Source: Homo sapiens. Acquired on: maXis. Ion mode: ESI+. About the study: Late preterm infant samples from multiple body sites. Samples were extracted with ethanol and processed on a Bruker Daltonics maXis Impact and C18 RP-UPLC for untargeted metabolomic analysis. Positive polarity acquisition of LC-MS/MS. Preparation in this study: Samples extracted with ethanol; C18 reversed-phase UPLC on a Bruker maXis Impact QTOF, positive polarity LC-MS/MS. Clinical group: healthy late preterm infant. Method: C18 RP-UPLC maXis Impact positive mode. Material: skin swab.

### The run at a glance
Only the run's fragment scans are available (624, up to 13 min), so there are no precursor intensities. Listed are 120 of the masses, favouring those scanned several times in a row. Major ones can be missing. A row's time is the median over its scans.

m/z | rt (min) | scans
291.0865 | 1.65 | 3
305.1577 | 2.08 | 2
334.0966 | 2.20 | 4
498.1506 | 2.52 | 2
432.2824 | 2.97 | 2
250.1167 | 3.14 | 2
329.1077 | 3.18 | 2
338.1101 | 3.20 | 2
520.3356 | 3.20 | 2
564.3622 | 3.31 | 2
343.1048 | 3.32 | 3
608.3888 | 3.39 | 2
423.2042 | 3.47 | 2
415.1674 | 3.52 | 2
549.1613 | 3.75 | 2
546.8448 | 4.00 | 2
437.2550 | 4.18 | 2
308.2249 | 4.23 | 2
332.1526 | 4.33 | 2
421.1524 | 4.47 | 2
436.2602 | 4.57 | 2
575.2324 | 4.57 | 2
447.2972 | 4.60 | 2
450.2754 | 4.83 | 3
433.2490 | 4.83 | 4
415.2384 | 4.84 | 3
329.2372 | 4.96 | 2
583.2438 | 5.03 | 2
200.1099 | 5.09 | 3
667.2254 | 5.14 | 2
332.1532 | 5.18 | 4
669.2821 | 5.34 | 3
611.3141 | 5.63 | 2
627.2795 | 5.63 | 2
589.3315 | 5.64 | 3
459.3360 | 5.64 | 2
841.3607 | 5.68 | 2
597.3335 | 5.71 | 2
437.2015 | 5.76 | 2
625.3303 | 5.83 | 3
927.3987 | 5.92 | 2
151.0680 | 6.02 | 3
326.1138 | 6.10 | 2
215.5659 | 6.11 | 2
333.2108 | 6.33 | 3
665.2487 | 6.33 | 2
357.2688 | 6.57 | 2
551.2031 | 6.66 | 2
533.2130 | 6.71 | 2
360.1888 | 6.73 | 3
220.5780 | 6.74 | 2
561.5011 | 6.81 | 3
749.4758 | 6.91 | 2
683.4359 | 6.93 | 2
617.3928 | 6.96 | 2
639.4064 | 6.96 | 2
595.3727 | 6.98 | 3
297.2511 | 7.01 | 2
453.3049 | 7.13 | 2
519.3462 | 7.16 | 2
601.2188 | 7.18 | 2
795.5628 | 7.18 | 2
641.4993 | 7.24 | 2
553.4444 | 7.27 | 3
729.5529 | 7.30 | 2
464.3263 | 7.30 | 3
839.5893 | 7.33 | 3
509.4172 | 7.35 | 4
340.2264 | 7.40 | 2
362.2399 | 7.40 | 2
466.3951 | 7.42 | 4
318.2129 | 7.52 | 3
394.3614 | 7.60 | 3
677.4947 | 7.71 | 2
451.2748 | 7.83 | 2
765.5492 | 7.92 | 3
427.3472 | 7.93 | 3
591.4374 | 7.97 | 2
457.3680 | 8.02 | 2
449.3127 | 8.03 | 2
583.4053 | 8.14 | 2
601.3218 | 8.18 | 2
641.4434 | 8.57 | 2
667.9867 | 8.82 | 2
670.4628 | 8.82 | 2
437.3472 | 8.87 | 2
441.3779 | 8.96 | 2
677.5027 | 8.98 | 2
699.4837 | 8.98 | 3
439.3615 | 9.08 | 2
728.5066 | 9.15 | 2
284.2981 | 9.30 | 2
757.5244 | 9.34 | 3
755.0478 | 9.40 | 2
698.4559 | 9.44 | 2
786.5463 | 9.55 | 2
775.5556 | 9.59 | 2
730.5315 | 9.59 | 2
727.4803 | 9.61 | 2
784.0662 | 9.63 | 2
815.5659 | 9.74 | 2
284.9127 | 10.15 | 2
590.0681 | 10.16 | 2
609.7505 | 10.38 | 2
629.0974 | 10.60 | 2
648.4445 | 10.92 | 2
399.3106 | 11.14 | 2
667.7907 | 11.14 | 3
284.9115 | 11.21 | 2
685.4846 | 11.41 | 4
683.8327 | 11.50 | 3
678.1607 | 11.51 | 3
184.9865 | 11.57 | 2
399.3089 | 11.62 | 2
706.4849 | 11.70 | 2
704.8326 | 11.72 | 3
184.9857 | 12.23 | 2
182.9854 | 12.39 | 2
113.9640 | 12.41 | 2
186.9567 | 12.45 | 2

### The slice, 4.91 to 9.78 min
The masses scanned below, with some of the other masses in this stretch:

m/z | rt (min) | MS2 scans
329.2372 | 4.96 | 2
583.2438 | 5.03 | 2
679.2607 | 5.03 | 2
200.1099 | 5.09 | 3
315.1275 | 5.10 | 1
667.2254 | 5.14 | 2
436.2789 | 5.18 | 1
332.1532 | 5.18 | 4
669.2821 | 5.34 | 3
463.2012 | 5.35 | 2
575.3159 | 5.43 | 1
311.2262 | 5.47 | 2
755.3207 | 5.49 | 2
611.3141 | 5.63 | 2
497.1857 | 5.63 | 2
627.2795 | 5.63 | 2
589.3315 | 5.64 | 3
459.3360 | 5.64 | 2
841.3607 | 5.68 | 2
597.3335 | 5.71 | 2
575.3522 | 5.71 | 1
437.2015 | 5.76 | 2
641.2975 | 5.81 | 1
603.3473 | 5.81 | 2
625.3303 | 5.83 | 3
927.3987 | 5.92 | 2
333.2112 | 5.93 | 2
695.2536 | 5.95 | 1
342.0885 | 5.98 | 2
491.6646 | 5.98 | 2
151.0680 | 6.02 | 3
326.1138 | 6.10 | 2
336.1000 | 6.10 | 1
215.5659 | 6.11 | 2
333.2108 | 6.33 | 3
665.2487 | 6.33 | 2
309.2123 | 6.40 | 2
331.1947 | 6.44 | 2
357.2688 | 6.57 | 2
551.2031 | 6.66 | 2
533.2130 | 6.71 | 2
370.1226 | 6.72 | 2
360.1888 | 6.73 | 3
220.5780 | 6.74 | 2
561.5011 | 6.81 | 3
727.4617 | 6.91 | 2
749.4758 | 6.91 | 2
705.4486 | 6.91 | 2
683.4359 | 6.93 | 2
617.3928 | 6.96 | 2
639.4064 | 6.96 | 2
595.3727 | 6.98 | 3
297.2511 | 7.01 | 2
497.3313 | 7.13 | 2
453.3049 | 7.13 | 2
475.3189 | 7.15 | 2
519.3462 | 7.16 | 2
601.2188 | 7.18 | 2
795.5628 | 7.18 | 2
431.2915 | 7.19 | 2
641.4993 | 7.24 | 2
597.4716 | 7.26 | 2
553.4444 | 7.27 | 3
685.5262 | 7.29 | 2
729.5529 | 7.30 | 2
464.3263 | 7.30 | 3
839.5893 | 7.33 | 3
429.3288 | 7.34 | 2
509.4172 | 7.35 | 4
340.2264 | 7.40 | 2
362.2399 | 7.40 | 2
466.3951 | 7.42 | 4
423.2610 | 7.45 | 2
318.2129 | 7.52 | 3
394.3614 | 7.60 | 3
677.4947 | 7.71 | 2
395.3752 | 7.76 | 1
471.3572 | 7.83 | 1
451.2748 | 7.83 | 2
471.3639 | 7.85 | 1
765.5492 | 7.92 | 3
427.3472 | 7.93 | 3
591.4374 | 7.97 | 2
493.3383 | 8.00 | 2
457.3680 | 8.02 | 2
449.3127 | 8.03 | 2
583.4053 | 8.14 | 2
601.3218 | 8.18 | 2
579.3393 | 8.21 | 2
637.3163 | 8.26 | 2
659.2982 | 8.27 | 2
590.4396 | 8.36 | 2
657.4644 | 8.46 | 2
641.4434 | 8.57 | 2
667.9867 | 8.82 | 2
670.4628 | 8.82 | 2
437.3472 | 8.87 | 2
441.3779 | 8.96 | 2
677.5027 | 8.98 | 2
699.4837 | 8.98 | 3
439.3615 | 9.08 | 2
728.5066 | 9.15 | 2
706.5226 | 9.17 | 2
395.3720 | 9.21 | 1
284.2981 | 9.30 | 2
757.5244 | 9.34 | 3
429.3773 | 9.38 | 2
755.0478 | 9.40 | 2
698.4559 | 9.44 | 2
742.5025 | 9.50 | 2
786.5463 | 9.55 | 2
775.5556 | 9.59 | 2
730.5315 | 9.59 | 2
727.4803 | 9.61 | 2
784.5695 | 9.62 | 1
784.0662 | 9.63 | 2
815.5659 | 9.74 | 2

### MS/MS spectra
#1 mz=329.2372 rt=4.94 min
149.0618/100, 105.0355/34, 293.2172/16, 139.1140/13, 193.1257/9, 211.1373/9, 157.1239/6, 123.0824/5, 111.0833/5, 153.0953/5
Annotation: Mass differences fit 2 H2O to 293.2172. By mass alone: 123.0824 C8H11O+.

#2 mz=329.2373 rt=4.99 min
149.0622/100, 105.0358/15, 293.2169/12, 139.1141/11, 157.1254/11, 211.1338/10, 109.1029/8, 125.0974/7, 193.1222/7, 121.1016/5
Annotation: Mass differences fit 2 H2O to 293.2169. By mass alone: 109.1029 C8H13+.

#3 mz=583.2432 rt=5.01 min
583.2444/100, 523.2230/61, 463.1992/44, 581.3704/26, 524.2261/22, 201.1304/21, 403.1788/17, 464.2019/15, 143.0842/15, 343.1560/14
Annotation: Ion formula probably C26H40NaO13+.
Assigned peaks:
- 523.2230 C26H35O11+
- 403.1788 C15H31O12+
- 343.1560 C18H24NaO5+

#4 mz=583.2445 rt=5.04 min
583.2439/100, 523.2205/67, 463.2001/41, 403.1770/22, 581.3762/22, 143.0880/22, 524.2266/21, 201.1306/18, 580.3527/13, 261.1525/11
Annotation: Ion formula probably C28H39O13+. This scan alone may not settle the call.
Assigned peaks:
- 583.2439 precursor
- 523.2205 C26H35O11+
- 463.2001 C24H31O9+
- 403.1770 C22H27O7+

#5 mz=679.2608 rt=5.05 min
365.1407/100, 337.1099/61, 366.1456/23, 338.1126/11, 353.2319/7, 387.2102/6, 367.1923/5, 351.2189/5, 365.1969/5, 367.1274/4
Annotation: Candidate ion formulas, none certain: C33H43O15+, score 0.43.

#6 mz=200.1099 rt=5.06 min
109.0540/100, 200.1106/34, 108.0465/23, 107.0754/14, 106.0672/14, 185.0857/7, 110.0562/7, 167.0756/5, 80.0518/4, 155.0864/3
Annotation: Candidate ion formulas, none certain: C10H18NOS+, score 0.66.

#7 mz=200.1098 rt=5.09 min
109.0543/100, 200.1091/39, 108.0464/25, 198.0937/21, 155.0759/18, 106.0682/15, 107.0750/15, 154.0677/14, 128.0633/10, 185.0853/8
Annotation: Mass differences fit C2H6O to 154.0677. Candidate ion formulas, none certain: C10H18NOS+, score 0.53. If C10H18NOS+: peaks explained: 154.0677 C8H12NS+, 106.0682 C4H12NS+.

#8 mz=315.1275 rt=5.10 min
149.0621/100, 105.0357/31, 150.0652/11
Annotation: Candidate ion formulas, none certain: C16H19N4OS+, score 0.35.

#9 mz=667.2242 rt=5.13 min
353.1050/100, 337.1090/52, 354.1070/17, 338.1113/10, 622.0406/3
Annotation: Candidate ion formulas, none certain: C31H39O16+, score 0.57. Top candidate: [M+H]+ of C31H38O16.

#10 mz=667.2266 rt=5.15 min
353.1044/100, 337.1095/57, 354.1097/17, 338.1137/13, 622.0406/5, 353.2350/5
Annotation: Candidate ion formulas, none certain: C31H39O16+, score 0.43.

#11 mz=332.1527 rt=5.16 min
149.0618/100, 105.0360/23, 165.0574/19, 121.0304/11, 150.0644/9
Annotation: [M+NH4]+ of C18H18O5, probably Diethylene glycol dibenzoate, O=C(OCCOCCOC(=O)c1ccccc1)c1ccccc1. Class: Benzene and substituted derivatives. This scan alone may not settle the call.
Possible structures for C18H18O5 [M+NH4]+ (probability):
- Diethylene glycol dibenzoate, O=C(OCCOCCOC(=O)c1ccccc1)c1ccccc1 83%
- something else 17%
Assigned peaks:
- 149.0618 C9H9O2+ (*CCOC(=O)c1ccccc1)
- 121.0304 C7H5O2+ (*OC(=O)c1ccccc1)

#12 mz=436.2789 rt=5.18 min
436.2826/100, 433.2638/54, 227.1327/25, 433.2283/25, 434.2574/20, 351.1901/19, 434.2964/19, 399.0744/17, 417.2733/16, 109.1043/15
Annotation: Ion formula probably C26H39NNaO3+. This ion alone may not settle the call.

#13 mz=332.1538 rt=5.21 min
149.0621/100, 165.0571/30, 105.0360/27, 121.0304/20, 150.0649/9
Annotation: Ion formula C18H22NO5+; adduct and structure open. This scan alone may not settle the call. Much of the strong signal is not assigned to this ion.

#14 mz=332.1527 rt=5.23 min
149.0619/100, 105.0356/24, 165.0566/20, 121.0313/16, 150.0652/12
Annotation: Ion formula C18H22NO5+; adduct and structure open. This scan alone may not settle the call. Much of the strong signal is not assigned to this ion.

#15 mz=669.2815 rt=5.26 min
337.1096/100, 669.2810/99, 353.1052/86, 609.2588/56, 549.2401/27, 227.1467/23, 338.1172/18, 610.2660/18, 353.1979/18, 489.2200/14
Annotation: Ion formula probably C30H46NaO15+. This scan alone may not settle the call.
Assigned peaks:
- 669.2810 precursor
- 549.2401 C28H37O11+

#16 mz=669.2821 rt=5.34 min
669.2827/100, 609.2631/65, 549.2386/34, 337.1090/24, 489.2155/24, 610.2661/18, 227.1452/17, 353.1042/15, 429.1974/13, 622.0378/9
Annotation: Ion formula probably C30H46NaO15+. This scan alone may not settle the call.
Assigned peaks:
- 549.2386 C28H37O11+
- 429.1974 C17H33O12+
- 227.1452 C16H19O+

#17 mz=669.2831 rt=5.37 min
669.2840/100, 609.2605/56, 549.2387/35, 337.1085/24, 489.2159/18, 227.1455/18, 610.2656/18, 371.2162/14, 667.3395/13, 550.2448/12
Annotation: Mass differences fit C2H4O2 to 609.2605, C6H12O6 to 489.2159.

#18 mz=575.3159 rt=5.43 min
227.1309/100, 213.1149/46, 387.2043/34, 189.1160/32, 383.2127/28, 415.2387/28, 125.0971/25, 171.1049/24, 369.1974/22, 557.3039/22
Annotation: Mass differences fit H2O to 557.3039.

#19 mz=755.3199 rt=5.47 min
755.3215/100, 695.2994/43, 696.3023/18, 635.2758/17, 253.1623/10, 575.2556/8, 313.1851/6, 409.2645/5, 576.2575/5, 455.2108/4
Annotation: Mass differences fit C2H4O2 to 695.2994, C6H12O6 to 575.2556. Candidate ion formulas, none certain: C30H51N4O18+, score 0.09.

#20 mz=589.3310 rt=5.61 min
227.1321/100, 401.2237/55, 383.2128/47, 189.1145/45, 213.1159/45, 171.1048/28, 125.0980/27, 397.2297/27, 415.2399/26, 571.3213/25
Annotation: Mass differences fit H2O to 571.3213. By mass alone: 125.0980 C8H13O+. Candidate ion formulas, none certain: C35H45N2O6+, score 0.08.

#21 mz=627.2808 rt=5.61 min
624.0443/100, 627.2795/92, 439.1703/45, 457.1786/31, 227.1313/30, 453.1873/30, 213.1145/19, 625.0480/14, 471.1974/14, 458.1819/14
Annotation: Ion formula probably C29H48KO12+. This ion alone may not settle the call.

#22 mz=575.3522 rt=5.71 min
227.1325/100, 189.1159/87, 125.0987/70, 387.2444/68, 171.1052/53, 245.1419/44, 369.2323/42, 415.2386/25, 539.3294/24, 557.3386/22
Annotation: Mass differences fit H2O to 557.3386, 2 H2O to 539.3294.

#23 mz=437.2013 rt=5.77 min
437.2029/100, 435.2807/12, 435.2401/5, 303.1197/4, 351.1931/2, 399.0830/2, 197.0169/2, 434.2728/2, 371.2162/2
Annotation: Ion formula probably C23H30N2NaO5+. This ion alone may not settle the call.

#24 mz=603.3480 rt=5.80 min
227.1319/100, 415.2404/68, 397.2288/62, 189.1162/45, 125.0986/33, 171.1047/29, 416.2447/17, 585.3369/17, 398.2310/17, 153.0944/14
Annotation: Mass differences fit H2O to 585.3369.

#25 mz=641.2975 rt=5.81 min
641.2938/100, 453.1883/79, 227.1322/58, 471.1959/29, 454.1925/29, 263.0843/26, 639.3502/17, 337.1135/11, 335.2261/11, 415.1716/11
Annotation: Candidate ion formulas, none certain: C36H41N4O7+, score 0.12.

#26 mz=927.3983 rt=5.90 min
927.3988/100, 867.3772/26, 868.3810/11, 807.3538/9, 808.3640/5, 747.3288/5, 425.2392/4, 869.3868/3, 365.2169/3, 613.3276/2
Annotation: Mass differences fit C2H4O2 to 867.3772, C6H12O6 to 747.3288.

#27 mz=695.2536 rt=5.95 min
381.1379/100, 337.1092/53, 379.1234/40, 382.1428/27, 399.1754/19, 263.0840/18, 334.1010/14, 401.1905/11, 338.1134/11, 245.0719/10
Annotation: Candidate ion formulas, none certain: C28H43N2O18+, score 0.09.

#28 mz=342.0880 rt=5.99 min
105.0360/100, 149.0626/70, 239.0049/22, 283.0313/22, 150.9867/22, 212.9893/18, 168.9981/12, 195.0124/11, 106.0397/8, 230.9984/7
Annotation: Unknown.

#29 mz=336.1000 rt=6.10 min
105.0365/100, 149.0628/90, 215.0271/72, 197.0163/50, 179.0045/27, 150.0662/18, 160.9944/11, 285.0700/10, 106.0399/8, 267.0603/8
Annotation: Candidate ion formulas, none certain: C15H18N3O4S+, score 0.26.

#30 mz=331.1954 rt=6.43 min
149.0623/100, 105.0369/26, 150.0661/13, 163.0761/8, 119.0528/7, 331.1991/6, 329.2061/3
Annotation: Candidate ion formulas, none certain: C17H31O4S+, score 0.12.

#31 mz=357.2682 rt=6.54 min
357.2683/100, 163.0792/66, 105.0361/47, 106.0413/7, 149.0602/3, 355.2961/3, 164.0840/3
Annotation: Candidate ion formulas, none certain: C18H37N4OS+, score 0.32.

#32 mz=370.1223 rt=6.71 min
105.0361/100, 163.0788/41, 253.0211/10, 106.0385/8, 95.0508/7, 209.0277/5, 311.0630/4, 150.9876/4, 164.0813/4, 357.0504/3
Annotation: Candidate ion formulas, none certain: C16H21FN3O4S+, score 0.69; C19H20N3O3S+, score 0.28. Top candidate: [M+H]+ of C16H20FN3O4S.

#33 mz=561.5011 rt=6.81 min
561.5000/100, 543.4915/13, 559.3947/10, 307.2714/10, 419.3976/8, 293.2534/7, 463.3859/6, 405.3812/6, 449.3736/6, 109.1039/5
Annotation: Mass differences fit H2O to 543.4915.

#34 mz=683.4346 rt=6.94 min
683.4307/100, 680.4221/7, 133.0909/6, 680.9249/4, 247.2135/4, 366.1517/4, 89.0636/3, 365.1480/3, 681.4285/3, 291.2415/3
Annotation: Ion formula probably C35H64NaO11+. This scan alone may not settle the call.

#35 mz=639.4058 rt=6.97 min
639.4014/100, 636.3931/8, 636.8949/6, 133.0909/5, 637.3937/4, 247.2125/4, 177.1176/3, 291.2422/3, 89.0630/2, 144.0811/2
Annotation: Ion formula probably C33H60NaO10+. This scan alone may not settle the call.

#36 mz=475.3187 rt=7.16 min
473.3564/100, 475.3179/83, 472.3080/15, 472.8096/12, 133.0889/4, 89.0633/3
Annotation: Ion formula probably C27H43N2O5+. This spectrum alone may not be enough to confirm it. Much of the strong signal is not assigned to this ion.

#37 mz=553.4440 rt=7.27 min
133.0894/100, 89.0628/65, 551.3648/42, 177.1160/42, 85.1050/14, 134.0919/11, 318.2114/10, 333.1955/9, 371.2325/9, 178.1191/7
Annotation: Ion formula probably C28H61N2O8+. This ion alone may not settle the call.

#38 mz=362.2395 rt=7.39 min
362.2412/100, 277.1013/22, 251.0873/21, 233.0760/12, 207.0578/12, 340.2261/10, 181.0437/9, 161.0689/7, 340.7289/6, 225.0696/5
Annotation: Probably not a sample metabolite as such: calcium adduct ion, CaC17H39N2OCl+.

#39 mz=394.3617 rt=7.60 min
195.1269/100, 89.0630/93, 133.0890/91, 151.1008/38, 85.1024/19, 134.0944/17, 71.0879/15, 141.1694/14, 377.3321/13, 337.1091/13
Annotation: Mass differences fit NH3 to 377.3321. By mass alone: 85.1024 C6H13+.

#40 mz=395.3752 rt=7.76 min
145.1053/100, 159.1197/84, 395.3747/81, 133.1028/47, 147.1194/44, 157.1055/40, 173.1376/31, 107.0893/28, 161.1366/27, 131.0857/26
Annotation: No annotation.

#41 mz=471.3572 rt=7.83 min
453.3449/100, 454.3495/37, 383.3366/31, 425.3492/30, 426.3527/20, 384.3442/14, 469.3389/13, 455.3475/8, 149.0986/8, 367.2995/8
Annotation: Ion formula probably C29H47N2O3+. This scan alone may not settle the call.
Assigned peaks:
- 453.3449 C29H45N2O2+
- 425.3492 C28H45N2O+

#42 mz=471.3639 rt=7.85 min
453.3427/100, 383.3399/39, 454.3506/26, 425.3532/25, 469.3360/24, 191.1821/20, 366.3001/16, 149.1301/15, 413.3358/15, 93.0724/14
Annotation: Ion formula probably C29H47N2O3+. This scan alone may not settle the call.

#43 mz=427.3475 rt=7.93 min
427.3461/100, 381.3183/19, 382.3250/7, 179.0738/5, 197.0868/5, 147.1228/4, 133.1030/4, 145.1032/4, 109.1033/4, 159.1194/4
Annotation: Mass differences fit CH3NO to 382.3250. By mass alone: 109.1033 C8H13+.

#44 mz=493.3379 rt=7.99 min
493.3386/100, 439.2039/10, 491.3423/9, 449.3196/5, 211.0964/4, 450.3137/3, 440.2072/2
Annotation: Ion formula probably C29H46N2NaO3+. This ion alone may not settle the call.

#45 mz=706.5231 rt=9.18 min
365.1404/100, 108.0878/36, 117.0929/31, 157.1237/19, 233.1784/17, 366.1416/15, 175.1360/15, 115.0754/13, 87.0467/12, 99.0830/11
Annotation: By mass alone: 117.0929 C6H13O2+.

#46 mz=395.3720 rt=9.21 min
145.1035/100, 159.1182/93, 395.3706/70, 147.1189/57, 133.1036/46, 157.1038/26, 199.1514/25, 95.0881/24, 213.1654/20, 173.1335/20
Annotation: Ion formula probably C29H47+. Class: Steroids and steroid derivatives. This scan alone may not settle the call.
Possible structures (probability):
- Ikshusterol, CCC(CCC(C)C1CCC2C3C(O)C=C4CC(O)CCC4(C)C3CCC12C)C(C)C as [M+H-2H2O]+ 13%
- Stigmast-4-ene-3,6-diol, CCC(CCC(C)C1CCC2C3CC(O)C4=CC(O)CCC4(C)C3CCC12C)C(C)C as [M+H-2H2O]+ 3%
- CCC(CCC(C)C1CCC2C3C=CC4=CC=CCC4(C)C3CCC12C)C(C)C as [M+H]+ 3%
- something else 81%
Assigned peaks:
- 395.3706 precursor
- 213.1654 C16H21+
- 173.1335 C13H17+
- 159.1182 C12H15+
- 147.1189 C11H15+

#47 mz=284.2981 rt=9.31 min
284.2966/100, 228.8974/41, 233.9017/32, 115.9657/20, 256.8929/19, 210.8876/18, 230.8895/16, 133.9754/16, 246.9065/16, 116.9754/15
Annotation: Likely inorganic or metal-containing ion.

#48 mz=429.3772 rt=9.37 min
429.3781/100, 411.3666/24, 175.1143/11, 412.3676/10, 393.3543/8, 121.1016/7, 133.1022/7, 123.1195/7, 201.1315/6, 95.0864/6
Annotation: [M+H]+ of C29H48O2; a weak lead is CCC(CCC(C)C1CCC2C3C(=O)C=C4CC(O)CCC4(C)C3CCC12C)C(C)C or something close to it. Class: Steroids and steroid derivatives.
Possible structures for C29H48O2 [M+H]+ (probability):
- CCC(CCC(C)C1CCC2C3C(=O)C=C4CC(O)CCC4(C)C3CCC12C)C(C)C 35%
- CCC(CCC(C)C1CCC2C3C(C=O)=C4CC(O)CCC4(C)C3CCC12C)C(C)C 7%
- Stigmastane-3,6-dione, CCC(CCC(C)C1CCC2C3CC(=O)C4CC(=O)CCC4(C)C3CCC12C)C(C)C 5%
- something else 53%
Assigned peaks:
- 429.3781 precursor
- 411.3666 C29H47O+
- 393.3543 C29H45+
- 133.1022 C10H13+
- 121.1016 C9H13+
- 95.0864 C7H11+

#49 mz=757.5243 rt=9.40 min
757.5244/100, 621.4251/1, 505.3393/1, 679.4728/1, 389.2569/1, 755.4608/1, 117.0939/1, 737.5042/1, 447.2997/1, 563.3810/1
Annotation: Ion formula probably C42H75N2NaO6P+. This ion alone may not settle the call.

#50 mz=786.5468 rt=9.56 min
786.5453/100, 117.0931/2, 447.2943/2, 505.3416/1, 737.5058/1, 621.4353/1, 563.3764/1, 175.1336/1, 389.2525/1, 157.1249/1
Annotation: Tentatively the lipid PC O-36:6 (C44H78NO7P, [M+Na]+). This ion alone may not settle the call.
Assigned peaks:
- 786.5453 precursor
- 175.1336 C9H19O3+
- 117.0931 C6H13O2+

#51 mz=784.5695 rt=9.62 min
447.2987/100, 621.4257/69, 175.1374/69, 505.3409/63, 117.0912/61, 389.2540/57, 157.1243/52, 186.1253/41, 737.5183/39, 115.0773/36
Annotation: Ion formula probably C44H83NO6PS+. This scan alone may not settle the call.
Assigned peaks:
- 389.2540 C24H37O2S+
- 157.1243 C9H17O2+
- 117.0912 C6H13O2+
- 115.0773 C6H11O2+

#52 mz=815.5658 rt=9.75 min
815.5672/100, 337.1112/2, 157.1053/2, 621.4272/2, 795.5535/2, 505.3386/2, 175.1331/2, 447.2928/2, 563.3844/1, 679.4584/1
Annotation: Ion formula probably C46H81NaO8P+. This ion alone may not settle the call.
Assigned peaks:
- 815.5672 precursor
- 505.3386 C28H51NaO4P+
- 175.1331 C9H19O3+

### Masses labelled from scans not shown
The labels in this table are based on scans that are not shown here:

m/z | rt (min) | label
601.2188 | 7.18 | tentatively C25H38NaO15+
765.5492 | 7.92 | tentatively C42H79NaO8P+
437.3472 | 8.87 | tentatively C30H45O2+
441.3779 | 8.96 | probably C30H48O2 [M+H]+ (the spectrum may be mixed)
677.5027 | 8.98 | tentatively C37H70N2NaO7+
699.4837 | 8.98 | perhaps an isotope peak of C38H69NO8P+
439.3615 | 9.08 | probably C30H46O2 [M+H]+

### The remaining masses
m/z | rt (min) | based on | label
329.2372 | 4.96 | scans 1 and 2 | unknown
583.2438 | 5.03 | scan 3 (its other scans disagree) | tentatively C26H40NaO13+
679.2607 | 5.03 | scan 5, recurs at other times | unknown (perhaps background, or a peak's tail)
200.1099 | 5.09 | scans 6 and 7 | unknown
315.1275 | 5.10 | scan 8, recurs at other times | unknown (perhaps background, or a peak's tail)
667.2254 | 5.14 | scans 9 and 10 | unknown
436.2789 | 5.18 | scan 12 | tentatively C26H39NNaO3+
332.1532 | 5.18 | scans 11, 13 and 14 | likely Diethylene glycol dibenzoate, C18H18O5 [M+NH4]+, usually a lab contaminant
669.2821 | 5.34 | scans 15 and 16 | tentatively C30H46NaO15+
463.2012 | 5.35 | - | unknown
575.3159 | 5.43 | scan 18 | unknown
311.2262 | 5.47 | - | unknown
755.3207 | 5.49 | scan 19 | unknown
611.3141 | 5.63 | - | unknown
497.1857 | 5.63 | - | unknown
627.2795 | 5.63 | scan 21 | tentatively C29H48KO12+
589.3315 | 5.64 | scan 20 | unknown
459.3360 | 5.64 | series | probably a PEG-type polymer or detergent, in a series with steps of C2H4O
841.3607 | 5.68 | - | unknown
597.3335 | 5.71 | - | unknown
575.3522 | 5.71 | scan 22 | unknown
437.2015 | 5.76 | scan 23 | tentatively C23H30N2NaO5+
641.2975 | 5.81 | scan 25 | unknown
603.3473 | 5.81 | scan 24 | unknown
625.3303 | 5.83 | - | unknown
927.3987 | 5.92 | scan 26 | unknown
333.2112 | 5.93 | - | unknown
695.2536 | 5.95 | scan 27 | unknown
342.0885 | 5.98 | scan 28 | unknown
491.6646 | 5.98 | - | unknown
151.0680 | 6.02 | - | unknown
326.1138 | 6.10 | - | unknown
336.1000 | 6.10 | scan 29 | unknown
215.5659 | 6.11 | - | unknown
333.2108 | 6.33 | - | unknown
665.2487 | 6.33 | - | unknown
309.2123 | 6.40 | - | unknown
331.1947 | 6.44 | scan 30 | unknown
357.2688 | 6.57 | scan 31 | unknown
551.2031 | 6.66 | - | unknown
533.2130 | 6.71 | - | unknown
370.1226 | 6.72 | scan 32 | unknown
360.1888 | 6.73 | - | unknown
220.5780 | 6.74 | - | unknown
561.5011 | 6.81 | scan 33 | unknown
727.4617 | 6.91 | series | probably a PEG-type polymer or detergent, in a series with steps of C2H4O
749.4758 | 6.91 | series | probably a PEG-type polymer or detergent, in a series with steps of C2H4O
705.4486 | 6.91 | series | probably a PEG-type polymer or detergent, in a series with steps of C2H4O
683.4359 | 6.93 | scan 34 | tentatively C35H64NaO11+, in a PEG-type series, so probably a contaminant
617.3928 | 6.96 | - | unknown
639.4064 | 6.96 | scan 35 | tentatively C33H60NaO10+
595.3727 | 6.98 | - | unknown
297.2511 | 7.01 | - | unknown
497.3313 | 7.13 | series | probably a PEG-type polymer or detergent, in a series with steps of C2H4O
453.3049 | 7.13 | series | probably a PEG-type polymer or detergent, in a series with steps of C2H4O
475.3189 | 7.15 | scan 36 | tentatively C27H43N2O5+ (the spectrum may be mixed)
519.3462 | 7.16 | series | probably a PEG-type polymer or detergent, in a series with steps of C2H4O
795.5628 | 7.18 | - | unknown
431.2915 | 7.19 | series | probably a PEG-type polymer or detergent, in a series with steps of C2H4O
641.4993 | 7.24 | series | probably a PEG-type polymer or detergent, in a series with steps of C2H4O
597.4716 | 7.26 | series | probably a PEG-type polymer or detergent, in a series with steps of C2H4O
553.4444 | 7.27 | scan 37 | tentatively C28H61N2O8+
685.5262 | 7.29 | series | probably a PEG-type polymer or detergent, in a series with steps of C2H4O
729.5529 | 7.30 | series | probably a PEG-type polymer or detergent, in a series with steps of C2H4O
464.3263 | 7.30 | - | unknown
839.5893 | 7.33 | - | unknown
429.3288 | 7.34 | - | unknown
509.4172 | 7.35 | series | probably a PEG-type polymer or detergent, in a series with steps of C2H4O
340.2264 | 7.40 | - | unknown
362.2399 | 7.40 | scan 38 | probably a calcium adduct ion
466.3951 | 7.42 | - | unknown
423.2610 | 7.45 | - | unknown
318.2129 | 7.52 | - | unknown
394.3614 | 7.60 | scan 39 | unknown
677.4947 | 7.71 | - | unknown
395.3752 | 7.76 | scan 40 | unknown
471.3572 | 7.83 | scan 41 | tentatively C29H47N2O3+
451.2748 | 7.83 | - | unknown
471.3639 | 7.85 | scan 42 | tentatively C29H47N2O3+
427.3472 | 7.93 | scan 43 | unknown
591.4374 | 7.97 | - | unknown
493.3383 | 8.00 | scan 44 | tentatively C29H46N2NaO3+
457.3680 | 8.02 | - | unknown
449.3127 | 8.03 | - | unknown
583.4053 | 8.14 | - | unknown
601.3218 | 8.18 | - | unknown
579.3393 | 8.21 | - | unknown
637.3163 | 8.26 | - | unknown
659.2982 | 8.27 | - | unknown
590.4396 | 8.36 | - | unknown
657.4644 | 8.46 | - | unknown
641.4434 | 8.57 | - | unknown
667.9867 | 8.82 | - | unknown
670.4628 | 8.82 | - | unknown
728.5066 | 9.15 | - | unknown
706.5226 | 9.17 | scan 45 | unknown
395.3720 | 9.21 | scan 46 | tentatively C29H47+
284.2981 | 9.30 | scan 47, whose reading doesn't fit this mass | unknown
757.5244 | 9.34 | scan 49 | tentatively C42H75N2NaO6P+
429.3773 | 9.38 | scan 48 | tentatively CCC(CCC(C)C1CCC2C3C(=O)C=C4CC(O)CCC4(C)C3CCC12C)C(C)C or an isomer, C29H48O2 [M+H]+
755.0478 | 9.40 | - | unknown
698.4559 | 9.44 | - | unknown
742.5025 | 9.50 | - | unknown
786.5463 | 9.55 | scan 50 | tentatively PC O-36:6, C44H78NO7P [M+Na]+
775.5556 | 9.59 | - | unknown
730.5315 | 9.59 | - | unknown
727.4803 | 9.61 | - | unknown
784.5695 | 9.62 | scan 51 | tentatively C44H83NO6PS+
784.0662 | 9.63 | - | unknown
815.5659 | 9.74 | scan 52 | tentatively C46H81NaO8P+